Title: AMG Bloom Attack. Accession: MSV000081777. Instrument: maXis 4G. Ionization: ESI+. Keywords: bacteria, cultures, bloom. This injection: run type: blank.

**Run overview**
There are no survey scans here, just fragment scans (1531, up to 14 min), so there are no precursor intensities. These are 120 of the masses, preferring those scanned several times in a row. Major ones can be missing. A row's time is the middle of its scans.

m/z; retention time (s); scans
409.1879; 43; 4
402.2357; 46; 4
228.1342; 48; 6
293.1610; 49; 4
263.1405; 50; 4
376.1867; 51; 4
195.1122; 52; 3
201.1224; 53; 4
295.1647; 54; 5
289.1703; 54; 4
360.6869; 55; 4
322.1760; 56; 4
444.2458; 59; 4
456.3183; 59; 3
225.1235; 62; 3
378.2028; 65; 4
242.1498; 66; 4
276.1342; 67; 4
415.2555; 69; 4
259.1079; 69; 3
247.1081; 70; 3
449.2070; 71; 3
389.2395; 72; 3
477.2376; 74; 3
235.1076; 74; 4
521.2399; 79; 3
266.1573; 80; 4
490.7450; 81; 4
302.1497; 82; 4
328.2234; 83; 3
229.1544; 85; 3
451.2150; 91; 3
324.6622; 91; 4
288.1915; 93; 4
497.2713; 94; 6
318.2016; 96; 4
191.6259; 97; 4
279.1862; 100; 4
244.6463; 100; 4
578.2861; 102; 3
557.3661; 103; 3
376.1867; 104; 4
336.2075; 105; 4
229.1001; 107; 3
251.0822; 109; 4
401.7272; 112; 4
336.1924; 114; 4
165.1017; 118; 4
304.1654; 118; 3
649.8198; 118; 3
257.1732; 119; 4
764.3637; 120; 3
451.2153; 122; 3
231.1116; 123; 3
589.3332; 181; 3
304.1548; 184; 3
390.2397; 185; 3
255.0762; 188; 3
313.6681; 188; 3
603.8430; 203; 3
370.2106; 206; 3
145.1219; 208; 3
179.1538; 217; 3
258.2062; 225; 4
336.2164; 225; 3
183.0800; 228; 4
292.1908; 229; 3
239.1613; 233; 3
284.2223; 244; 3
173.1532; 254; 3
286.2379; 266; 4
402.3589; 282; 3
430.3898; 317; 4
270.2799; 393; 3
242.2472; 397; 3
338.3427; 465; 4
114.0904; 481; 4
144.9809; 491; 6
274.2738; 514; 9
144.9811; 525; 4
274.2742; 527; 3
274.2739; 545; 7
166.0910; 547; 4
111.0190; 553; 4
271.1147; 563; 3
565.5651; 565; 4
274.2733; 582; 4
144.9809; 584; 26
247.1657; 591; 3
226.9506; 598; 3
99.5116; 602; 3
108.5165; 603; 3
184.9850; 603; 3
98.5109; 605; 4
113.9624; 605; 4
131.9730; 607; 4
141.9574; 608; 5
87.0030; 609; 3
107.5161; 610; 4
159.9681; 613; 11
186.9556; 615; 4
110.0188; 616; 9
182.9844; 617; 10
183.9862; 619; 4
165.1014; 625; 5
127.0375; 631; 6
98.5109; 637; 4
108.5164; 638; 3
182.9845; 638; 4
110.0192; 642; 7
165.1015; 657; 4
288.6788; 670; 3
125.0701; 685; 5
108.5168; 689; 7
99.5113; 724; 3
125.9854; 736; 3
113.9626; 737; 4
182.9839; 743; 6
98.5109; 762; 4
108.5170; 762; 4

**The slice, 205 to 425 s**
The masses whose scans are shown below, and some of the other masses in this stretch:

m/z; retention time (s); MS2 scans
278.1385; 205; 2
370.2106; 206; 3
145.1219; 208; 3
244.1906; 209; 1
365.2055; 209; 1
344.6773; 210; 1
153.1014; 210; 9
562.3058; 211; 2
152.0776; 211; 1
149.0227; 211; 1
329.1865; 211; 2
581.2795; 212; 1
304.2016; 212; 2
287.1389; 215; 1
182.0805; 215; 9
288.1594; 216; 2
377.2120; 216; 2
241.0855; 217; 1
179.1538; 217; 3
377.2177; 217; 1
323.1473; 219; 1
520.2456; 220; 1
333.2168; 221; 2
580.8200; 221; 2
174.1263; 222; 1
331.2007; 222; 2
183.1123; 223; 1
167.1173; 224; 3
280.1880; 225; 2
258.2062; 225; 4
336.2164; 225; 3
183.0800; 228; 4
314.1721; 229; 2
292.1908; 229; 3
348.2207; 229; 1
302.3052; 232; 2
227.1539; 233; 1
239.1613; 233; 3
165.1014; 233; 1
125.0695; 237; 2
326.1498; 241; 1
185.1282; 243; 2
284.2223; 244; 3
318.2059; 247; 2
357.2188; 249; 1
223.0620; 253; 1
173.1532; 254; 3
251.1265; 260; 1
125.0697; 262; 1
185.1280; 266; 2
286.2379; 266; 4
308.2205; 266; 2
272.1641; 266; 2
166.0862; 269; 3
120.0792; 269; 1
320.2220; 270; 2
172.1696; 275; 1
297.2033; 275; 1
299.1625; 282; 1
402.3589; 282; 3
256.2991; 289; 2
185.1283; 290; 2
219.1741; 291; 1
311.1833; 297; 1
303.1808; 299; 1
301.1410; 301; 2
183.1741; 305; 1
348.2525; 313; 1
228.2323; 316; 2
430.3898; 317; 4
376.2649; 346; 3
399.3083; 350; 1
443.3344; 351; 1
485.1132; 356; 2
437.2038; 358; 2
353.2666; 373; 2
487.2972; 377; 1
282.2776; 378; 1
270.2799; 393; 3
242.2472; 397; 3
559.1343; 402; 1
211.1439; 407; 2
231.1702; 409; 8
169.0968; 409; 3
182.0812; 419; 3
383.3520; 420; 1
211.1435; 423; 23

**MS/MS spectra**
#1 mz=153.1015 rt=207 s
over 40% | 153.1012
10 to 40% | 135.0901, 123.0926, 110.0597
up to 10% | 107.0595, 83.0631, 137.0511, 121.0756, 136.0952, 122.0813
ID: C8H13N2O+; most likely C8H12N2O as [M+H]+. No structure assigned. This scan alone may not settle the call.
Peaks: 153.1012 = C8H13N2O+ (precursor) | 135.0901 = C8H11N2+ loss of H2O | 121.0756 = C7H9N2+ loss of CH4O | 110.0597 = C6H8NO+ loss of C2H5N | 107.0595 = C6H7N2+ loss of C2H6O
Possible structures for C8H12N2O [M+H]+ (probability): 2-(3,6-dimethylpyrazin-2-yl)ethanol, Cc1cnc(C)c(CCO)n1, p=0.18 | Cc1cnc(CCO)c(C)n1 (in silico), p=0.05 | 2-(5,6-dimethylpyrazin-2-yl)ethanol, Cc1ncc(CCO)nc1C, p=0.03 | other, p=0.74

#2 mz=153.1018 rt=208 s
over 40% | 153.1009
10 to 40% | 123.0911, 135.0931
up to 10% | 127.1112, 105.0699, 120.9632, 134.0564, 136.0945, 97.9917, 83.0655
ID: C8H13N2O+; most likely C8H12N2O as [M+H]+. No structure assigned.

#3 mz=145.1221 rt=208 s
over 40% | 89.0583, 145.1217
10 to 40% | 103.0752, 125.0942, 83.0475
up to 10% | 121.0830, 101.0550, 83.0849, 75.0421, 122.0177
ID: C8H17O2+; most likely C8H16O2 as [M+H]+. No structure assigned. This scan alone may not settle the call.
Peaks: 145.1217 = C8H17O2+ (precursor) | 103.0752 = C5H11O2+ loss of C3H6 | 83.0849 = C6H11+ loss of C2H6O2
Possible structures for C8H16O2 [M+H]+ (probability): octanoate, CCCCCCCC(=O)O, p=0.30 | Hexyl acetate, CCCCCCOC(C)=O, p=0.12 | Methyl heptanoate, CCCCCCC(=O)OC, p=0.10 | other, p=0.48

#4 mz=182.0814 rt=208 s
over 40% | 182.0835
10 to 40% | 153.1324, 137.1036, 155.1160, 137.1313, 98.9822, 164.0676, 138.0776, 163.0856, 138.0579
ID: No annotation.

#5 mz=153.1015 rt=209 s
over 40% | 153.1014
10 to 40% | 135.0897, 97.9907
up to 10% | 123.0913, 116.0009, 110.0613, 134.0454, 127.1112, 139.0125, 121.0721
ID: C8H13N2O+; most likely C8H12N2O as [M+H]+. No structure assigned.

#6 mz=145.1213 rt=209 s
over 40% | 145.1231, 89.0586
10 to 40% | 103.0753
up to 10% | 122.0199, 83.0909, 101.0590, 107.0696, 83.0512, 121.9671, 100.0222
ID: Losses from the precursor: C4H8 to 89.0586. By mass alone: 103.0753 C5H11O2+, 89.0586 C4H9O2+. Commonly read as 89.0586 (polyethylene glycol unit), though other structures fit. Tentative formulas, best first: C8H17O2+, score 0.26.

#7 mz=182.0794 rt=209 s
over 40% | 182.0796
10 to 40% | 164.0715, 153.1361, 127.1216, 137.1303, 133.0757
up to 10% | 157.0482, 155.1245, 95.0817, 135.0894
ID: Not annotated.

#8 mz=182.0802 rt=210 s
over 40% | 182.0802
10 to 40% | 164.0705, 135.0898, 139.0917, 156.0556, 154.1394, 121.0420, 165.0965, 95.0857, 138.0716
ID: Tentatively Styramate, NC(=O)OCC(O)c1ccccc1 (C9H11NO3, [M+H]+).

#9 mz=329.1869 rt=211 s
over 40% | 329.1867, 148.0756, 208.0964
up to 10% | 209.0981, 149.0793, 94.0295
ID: Best ion formula, uncertain: C19H25N2O3+.
Peaks: 329.1867 = C19H25N2O3+ (precursor) | 208.0964 = C11H14NO3+ | 148.0756 = C9H10NO+

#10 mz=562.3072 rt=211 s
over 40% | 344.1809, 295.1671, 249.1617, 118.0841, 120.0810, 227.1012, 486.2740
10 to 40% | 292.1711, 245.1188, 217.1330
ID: By mass alone: 120.0810 C8H10N+. Commonly read as 120.0810 (phenylalanine immonium), though other structures fit.

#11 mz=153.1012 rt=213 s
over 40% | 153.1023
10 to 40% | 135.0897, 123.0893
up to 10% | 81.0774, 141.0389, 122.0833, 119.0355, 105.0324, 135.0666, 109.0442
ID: Composition C8H13N2O+; not identified further. This scan alone may not settle the call.

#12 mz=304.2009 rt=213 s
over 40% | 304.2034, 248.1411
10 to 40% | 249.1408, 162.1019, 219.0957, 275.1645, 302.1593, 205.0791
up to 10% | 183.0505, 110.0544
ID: No annotation.

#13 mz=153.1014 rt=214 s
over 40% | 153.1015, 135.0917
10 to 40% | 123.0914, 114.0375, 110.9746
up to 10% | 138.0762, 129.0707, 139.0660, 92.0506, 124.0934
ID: C8H13N2O+; most likely C8H12N2O as [M+H]+. No structure assigned.
Peaks: 153.1015 = C8H13N2O+ (precursor) | 135.0917 = C8H11N2+ loss of H2O | 123.0914 = C7H11N2+ loss of CH2O
Possible structures for C8H12N2O [M+H]+ (probability): (2,5-dimethyl-6-methylidene-1H-pyrazin-3-yl)methanol, C=C1NC(C)=C(CO)N=C1C, p=0.11 | [6-(dimethylamino)-3-pyridinyl]methanol, CN(C)c1ccc(CO)cn1, p=0.07 | CCc1nc(CO)cnc1C (in silico), p=0.04 | other, p=0.78

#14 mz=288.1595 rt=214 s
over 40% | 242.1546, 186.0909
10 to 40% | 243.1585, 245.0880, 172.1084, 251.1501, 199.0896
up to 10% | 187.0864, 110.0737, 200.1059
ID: Composition C17H22NO3+; not identified further. This scan alone may not settle the call.

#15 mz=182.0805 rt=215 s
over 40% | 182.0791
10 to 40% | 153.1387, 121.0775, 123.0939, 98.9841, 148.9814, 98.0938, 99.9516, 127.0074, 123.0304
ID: Best ion formula, uncertain: C9H12NO3+. This scan alone may not settle the call.

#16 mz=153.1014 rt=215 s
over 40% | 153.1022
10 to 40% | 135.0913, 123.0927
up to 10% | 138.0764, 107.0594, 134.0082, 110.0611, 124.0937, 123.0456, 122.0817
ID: Composition C8H13N2O+; not identified further. This scan alone may not settle the call.

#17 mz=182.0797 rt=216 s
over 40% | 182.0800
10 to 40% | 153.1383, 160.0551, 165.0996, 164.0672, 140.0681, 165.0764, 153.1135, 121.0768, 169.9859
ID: Best ion formula, uncertain: C9H12NO3+. This scan alone may not settle the call.

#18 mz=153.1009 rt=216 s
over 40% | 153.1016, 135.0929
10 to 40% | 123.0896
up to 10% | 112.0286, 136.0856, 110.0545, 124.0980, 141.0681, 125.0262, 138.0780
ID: Composition C8H13N2O+; not identified further. This scan alone may not settle the call.

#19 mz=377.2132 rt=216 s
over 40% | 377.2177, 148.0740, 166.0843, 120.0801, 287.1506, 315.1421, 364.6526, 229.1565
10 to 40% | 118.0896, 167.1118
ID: By mass alone: 120.0801 C8H10N+. Commonly read as 120.0801 (phenylalanine immonium), though other structures fit.

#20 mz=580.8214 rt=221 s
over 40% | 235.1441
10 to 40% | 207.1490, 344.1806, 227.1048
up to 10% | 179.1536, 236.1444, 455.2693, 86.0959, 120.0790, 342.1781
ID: By mass alone: 86.0959 C5H12N+.

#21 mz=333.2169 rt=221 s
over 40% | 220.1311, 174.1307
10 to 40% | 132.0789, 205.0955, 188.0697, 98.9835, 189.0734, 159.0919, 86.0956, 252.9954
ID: C19H29N2O3+; most likely C19H28N2O3 as [M+H]+. No structure assigned. This scan alone may not settle the call.
Peaks: 220.1311 = C13H18NO2+ | 205.0955 = C11H13N2O2+ | 188.0697 = C11H10NO2+ | 132.0789 = C9H10N+ | 86.0956 = C5H12N+

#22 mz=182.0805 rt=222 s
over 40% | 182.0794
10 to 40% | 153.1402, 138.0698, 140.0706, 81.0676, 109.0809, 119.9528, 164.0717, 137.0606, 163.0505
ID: Best ion formula, uncertain: C9H12NO3+. May be an in-source fragment.

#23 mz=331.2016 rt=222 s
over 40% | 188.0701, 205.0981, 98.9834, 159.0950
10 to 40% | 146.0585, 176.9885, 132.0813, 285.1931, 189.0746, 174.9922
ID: Composition C19H27N2O3+; not identified further. This scan alone may not settle the call.

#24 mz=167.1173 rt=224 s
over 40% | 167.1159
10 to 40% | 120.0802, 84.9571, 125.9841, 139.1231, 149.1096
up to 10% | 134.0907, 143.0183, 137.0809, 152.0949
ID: C9H15N2O+; most likely C9H14N2O as [M+H]+. No structure assigned.

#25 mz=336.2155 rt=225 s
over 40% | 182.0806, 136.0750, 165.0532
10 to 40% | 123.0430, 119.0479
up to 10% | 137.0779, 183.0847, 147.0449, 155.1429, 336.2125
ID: C10:0 N-Acyl Tyrosine, C19H29NO4, [M+H]+, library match (level 2). SMILES O=C(O)C(Cc1ccc(O)cc1)NC(=O)CCCCCCCCC.
Peaks: 336.2125 = C19H30NO4+ (precursor) | 182.0806 = C9H12NO3+ (*NC(Cc1ccc(O)cc1)C(=O)O) | 165.0532 = C9H9O3+ (*C(Cc1ccc(O)cc1)C(=O)O) | 155.1429 = C10H19O+ (*C(=O)CCCCCCCCC) | 136.0750 = C8H10NO+ tyrosine immonium | 123.0430 = C7H7O2+ | 119.0479 = C8H7O+

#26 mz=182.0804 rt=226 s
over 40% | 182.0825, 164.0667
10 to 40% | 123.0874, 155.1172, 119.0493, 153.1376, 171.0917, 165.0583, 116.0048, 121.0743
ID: No confident match or formula.

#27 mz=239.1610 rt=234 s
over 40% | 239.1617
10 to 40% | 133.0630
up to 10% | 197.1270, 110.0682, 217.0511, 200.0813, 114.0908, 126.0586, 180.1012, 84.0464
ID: No confident match or formula.

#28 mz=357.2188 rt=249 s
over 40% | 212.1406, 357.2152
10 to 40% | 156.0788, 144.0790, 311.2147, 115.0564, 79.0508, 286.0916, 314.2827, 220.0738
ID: Best ion formula, uncertain: C21H29N2O3+. This scan alone may not settle the call.

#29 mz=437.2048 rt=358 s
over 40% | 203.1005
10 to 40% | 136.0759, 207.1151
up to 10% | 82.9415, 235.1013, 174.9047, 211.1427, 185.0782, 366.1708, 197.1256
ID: By mass alone: 136.0759 C8H10NO+. Commonly read as 136.0759 (tyrosine immonium), though other structures fit.

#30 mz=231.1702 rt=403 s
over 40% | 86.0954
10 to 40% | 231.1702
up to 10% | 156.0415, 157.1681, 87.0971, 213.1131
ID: C11H23N2O3+; most likely C11H22N2O3 as [M+H]+. No structure assigned.
Peaks: 231.1702 = C11H23N2O3+ (precursor) | 157.1681 = C9H21N2+ loss of C2H2O3 | 86.0954 = C5H12N+

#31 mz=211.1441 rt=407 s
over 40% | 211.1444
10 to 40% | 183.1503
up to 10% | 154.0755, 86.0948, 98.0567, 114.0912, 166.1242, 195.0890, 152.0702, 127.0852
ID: Composition C11H19N2O2+; not identified further.

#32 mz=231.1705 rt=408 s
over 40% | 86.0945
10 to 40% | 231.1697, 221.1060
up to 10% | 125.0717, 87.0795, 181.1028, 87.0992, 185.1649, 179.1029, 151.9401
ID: Composition C11H23N2O3+; not identified further. This scan alone may not settle the call. Some main peaks are unassigned, so the spectrum may be mixed.

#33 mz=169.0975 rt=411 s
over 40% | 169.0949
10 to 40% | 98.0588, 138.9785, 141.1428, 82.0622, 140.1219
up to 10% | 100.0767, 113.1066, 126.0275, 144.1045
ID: Best ion formula, uncertain: C8H13N2O2+.

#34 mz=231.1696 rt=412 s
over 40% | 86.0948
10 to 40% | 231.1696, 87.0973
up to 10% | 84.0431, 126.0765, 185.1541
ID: [M+H]+ of C11H22N2O3; probably ValylIsoleucine, CCC(C)C(NC(=O)C(N)C(C)C)C(=O)O or a near isomer. This scan alone may not settle the call.
Peaks: 231.1696 = C11H23N2O3+ (precursor) | 86.0948 = C5H12N+

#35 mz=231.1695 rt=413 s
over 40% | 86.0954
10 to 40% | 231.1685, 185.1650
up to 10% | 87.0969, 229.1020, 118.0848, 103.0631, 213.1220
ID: Tentatively H-Ile-Val-OH, CCC(C)C(N)C(=O)NC(C(=O)O)C(C)C or a related isomer (C11H22N2O3, [M+H]+).
Peaks: 231.1685 = C11H23N2O3+ (precursor) | 185.1650 = C10H21N2O+ loss of CH2O2 | 118.0848 = C5H12NO2+ | 86.0954 = C5H12N+
Possible structures for C11H22N2O3 [M+H]+ (probability): H-Ile-Val-OH, CCC(C)C(N)C(=O)NC(C(=O)O)C(C)C, p=0.25 | Leucylvaline, CC(C)CC(N)C(=O)NC(C(=O)O)C(C)C, p=0.06 | other, p=0.69

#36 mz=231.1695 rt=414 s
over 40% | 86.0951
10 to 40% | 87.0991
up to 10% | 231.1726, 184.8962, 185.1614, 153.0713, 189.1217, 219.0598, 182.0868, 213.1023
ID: [M+H]+ of C11H22N2O3; probably ValylIsoleucine, CCC(C)C(NC(=O)C(N)C(C)C)C(=O)O or a near isomer. This scan alone may not settle the call.
Peaks: 189.1217 = C8H17N2O3+ loss of C3H6 | 86.0951 = C5H12N+

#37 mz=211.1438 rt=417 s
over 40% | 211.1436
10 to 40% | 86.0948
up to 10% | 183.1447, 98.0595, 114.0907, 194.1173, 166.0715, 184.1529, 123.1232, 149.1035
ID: C11H19N2O2+; most likely C11H18N2O2 as [M+H]+. No structure assigned. Likely class: Carboxylic acids and derivatives.
Peaks: 211.1436 = C11H19N2O2+ (precursor) | 194.1173 = C11H16NO2+ loss of NH3 | 114.0907 = C6H12NO+ loss of C5H7NO | 98.0595 = C5H8NO+ | 86.0948 = C5H12N+
Possible structures for C11H18N2O2 [M+H]+ (probability): Cyclo(proline-leucine), CC(C)CC1NC(=O)C2CCCN2C1=O, p=0.43 | CCCCC1NC(=O)C2CCCN2C1=O, p=0.09 | other, p=0.48

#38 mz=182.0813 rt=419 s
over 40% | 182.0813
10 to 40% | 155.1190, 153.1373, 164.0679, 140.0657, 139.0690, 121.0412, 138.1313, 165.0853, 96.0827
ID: Best ion formula, uncertain: C9H12NO3+.

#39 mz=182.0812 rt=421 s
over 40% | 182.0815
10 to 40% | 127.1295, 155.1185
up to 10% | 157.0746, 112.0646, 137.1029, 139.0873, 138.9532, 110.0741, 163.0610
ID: Best ion formula, uncertain: C9H12NO3+. This scan alone may not settle the call.

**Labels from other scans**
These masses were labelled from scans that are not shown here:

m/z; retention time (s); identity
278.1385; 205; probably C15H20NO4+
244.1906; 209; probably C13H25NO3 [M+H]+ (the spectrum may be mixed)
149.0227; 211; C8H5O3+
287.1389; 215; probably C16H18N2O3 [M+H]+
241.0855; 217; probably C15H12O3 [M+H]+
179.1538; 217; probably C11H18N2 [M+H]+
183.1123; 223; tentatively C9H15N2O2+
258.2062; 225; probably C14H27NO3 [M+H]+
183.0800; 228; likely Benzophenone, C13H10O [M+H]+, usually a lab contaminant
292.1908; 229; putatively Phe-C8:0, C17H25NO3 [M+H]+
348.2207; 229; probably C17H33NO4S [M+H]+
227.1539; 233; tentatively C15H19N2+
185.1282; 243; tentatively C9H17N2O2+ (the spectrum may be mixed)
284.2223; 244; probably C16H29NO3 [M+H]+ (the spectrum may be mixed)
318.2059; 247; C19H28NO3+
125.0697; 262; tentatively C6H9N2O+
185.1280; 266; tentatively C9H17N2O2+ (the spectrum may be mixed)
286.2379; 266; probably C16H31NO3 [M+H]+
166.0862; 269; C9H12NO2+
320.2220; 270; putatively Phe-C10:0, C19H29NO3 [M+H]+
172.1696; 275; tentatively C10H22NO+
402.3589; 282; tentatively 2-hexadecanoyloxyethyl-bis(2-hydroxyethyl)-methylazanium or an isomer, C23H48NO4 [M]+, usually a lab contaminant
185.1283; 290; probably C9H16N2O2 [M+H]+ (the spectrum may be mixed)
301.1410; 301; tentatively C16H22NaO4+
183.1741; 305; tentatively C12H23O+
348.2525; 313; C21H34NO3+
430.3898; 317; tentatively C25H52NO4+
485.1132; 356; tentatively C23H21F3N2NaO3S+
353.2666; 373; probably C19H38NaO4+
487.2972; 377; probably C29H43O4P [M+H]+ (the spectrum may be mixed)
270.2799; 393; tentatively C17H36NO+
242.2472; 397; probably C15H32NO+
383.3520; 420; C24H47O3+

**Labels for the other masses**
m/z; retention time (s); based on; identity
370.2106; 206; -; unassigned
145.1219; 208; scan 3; probably C8H16O2 [M+H]+
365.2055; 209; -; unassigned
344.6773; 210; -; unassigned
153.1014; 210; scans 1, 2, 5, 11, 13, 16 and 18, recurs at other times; probably C8H12N2O [M+H]+ (perhaps background, or a peak's tail)
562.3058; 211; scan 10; unassigned
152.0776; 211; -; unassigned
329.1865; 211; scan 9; tentatively C19H25N2O3+
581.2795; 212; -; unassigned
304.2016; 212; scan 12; unassigned
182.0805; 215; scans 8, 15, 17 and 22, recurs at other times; tentatively Styramate, C9H11NO3 [M+H]+ (perhaps background, or a peak's tail)
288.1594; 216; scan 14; probably C17H22NO3+
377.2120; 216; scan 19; unassigned
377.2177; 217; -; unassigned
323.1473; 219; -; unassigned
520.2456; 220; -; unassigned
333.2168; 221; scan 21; probably C19H28N2O3 [M+H]+
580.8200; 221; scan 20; unassigned
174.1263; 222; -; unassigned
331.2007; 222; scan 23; probably C19H27N2O3+
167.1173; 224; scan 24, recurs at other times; probably C9H14N2O [M+H]+ (perhaps background, or a peak's tail)
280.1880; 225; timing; probably [M+Na]+ of the molecule that gives 258.2062 (C14H27NO3)
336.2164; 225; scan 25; putatively C10:0 N-Acyl Tyrosine, C19H29NO4 [M+H]+
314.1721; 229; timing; probably [M+Na]+ of the molecule that gives 292.1908 (putatively Phe-C8:0)
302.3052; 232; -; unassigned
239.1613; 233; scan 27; unassigned
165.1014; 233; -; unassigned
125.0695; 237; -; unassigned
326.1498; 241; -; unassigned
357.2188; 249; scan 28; tentatively C21H29N2O3+
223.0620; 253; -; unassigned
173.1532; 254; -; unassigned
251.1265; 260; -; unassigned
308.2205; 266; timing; probably [M+Na]+ of the molecule that gives 286.2379 (C16H31NO3)
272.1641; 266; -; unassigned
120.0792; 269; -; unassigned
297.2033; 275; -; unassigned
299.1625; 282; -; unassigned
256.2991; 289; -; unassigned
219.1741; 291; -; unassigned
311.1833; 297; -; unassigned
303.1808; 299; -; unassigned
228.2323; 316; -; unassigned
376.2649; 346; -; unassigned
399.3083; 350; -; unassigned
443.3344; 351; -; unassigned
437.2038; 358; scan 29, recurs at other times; unassigned (perhaps background, or a peak's tail)
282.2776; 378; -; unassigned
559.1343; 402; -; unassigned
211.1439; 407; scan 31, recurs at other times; probably C11H19N2O2+ (perhaps background, or a peak's tail)
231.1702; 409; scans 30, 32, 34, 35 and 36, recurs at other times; likely ValylIsoleucine or an isomer, C11H22N2O3 [M+H]+ (perhaps background, or a peak's tail)
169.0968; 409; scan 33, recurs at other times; tentatively C8H13N2O2+ (perhaps background, or a peak's tail)
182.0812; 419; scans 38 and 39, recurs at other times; tentatively C9H12NO3+ (perhaps background, or a peak's tail)
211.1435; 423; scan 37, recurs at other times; probably C11H18N2O2 [M+H]+ (perhaps background, or a peak's tail)

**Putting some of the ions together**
- At 225 s, 2 masses probably come from one molecule, C14H27NO3: 258.2062 [M+H]+ and 280.1880 [M+Na]+.
- At 229 s, 2 masses probably come from one molecule, putatively Phe-C8:0 (C17H25NO3): 292.1908 [M+H]+ and 314.1721 [M+Na]+.
- At 266 s, 2 masses probably come from one molecule, C16H31NO3: 286.2379 [M+H]+ and 308.2205 [M+Na]+.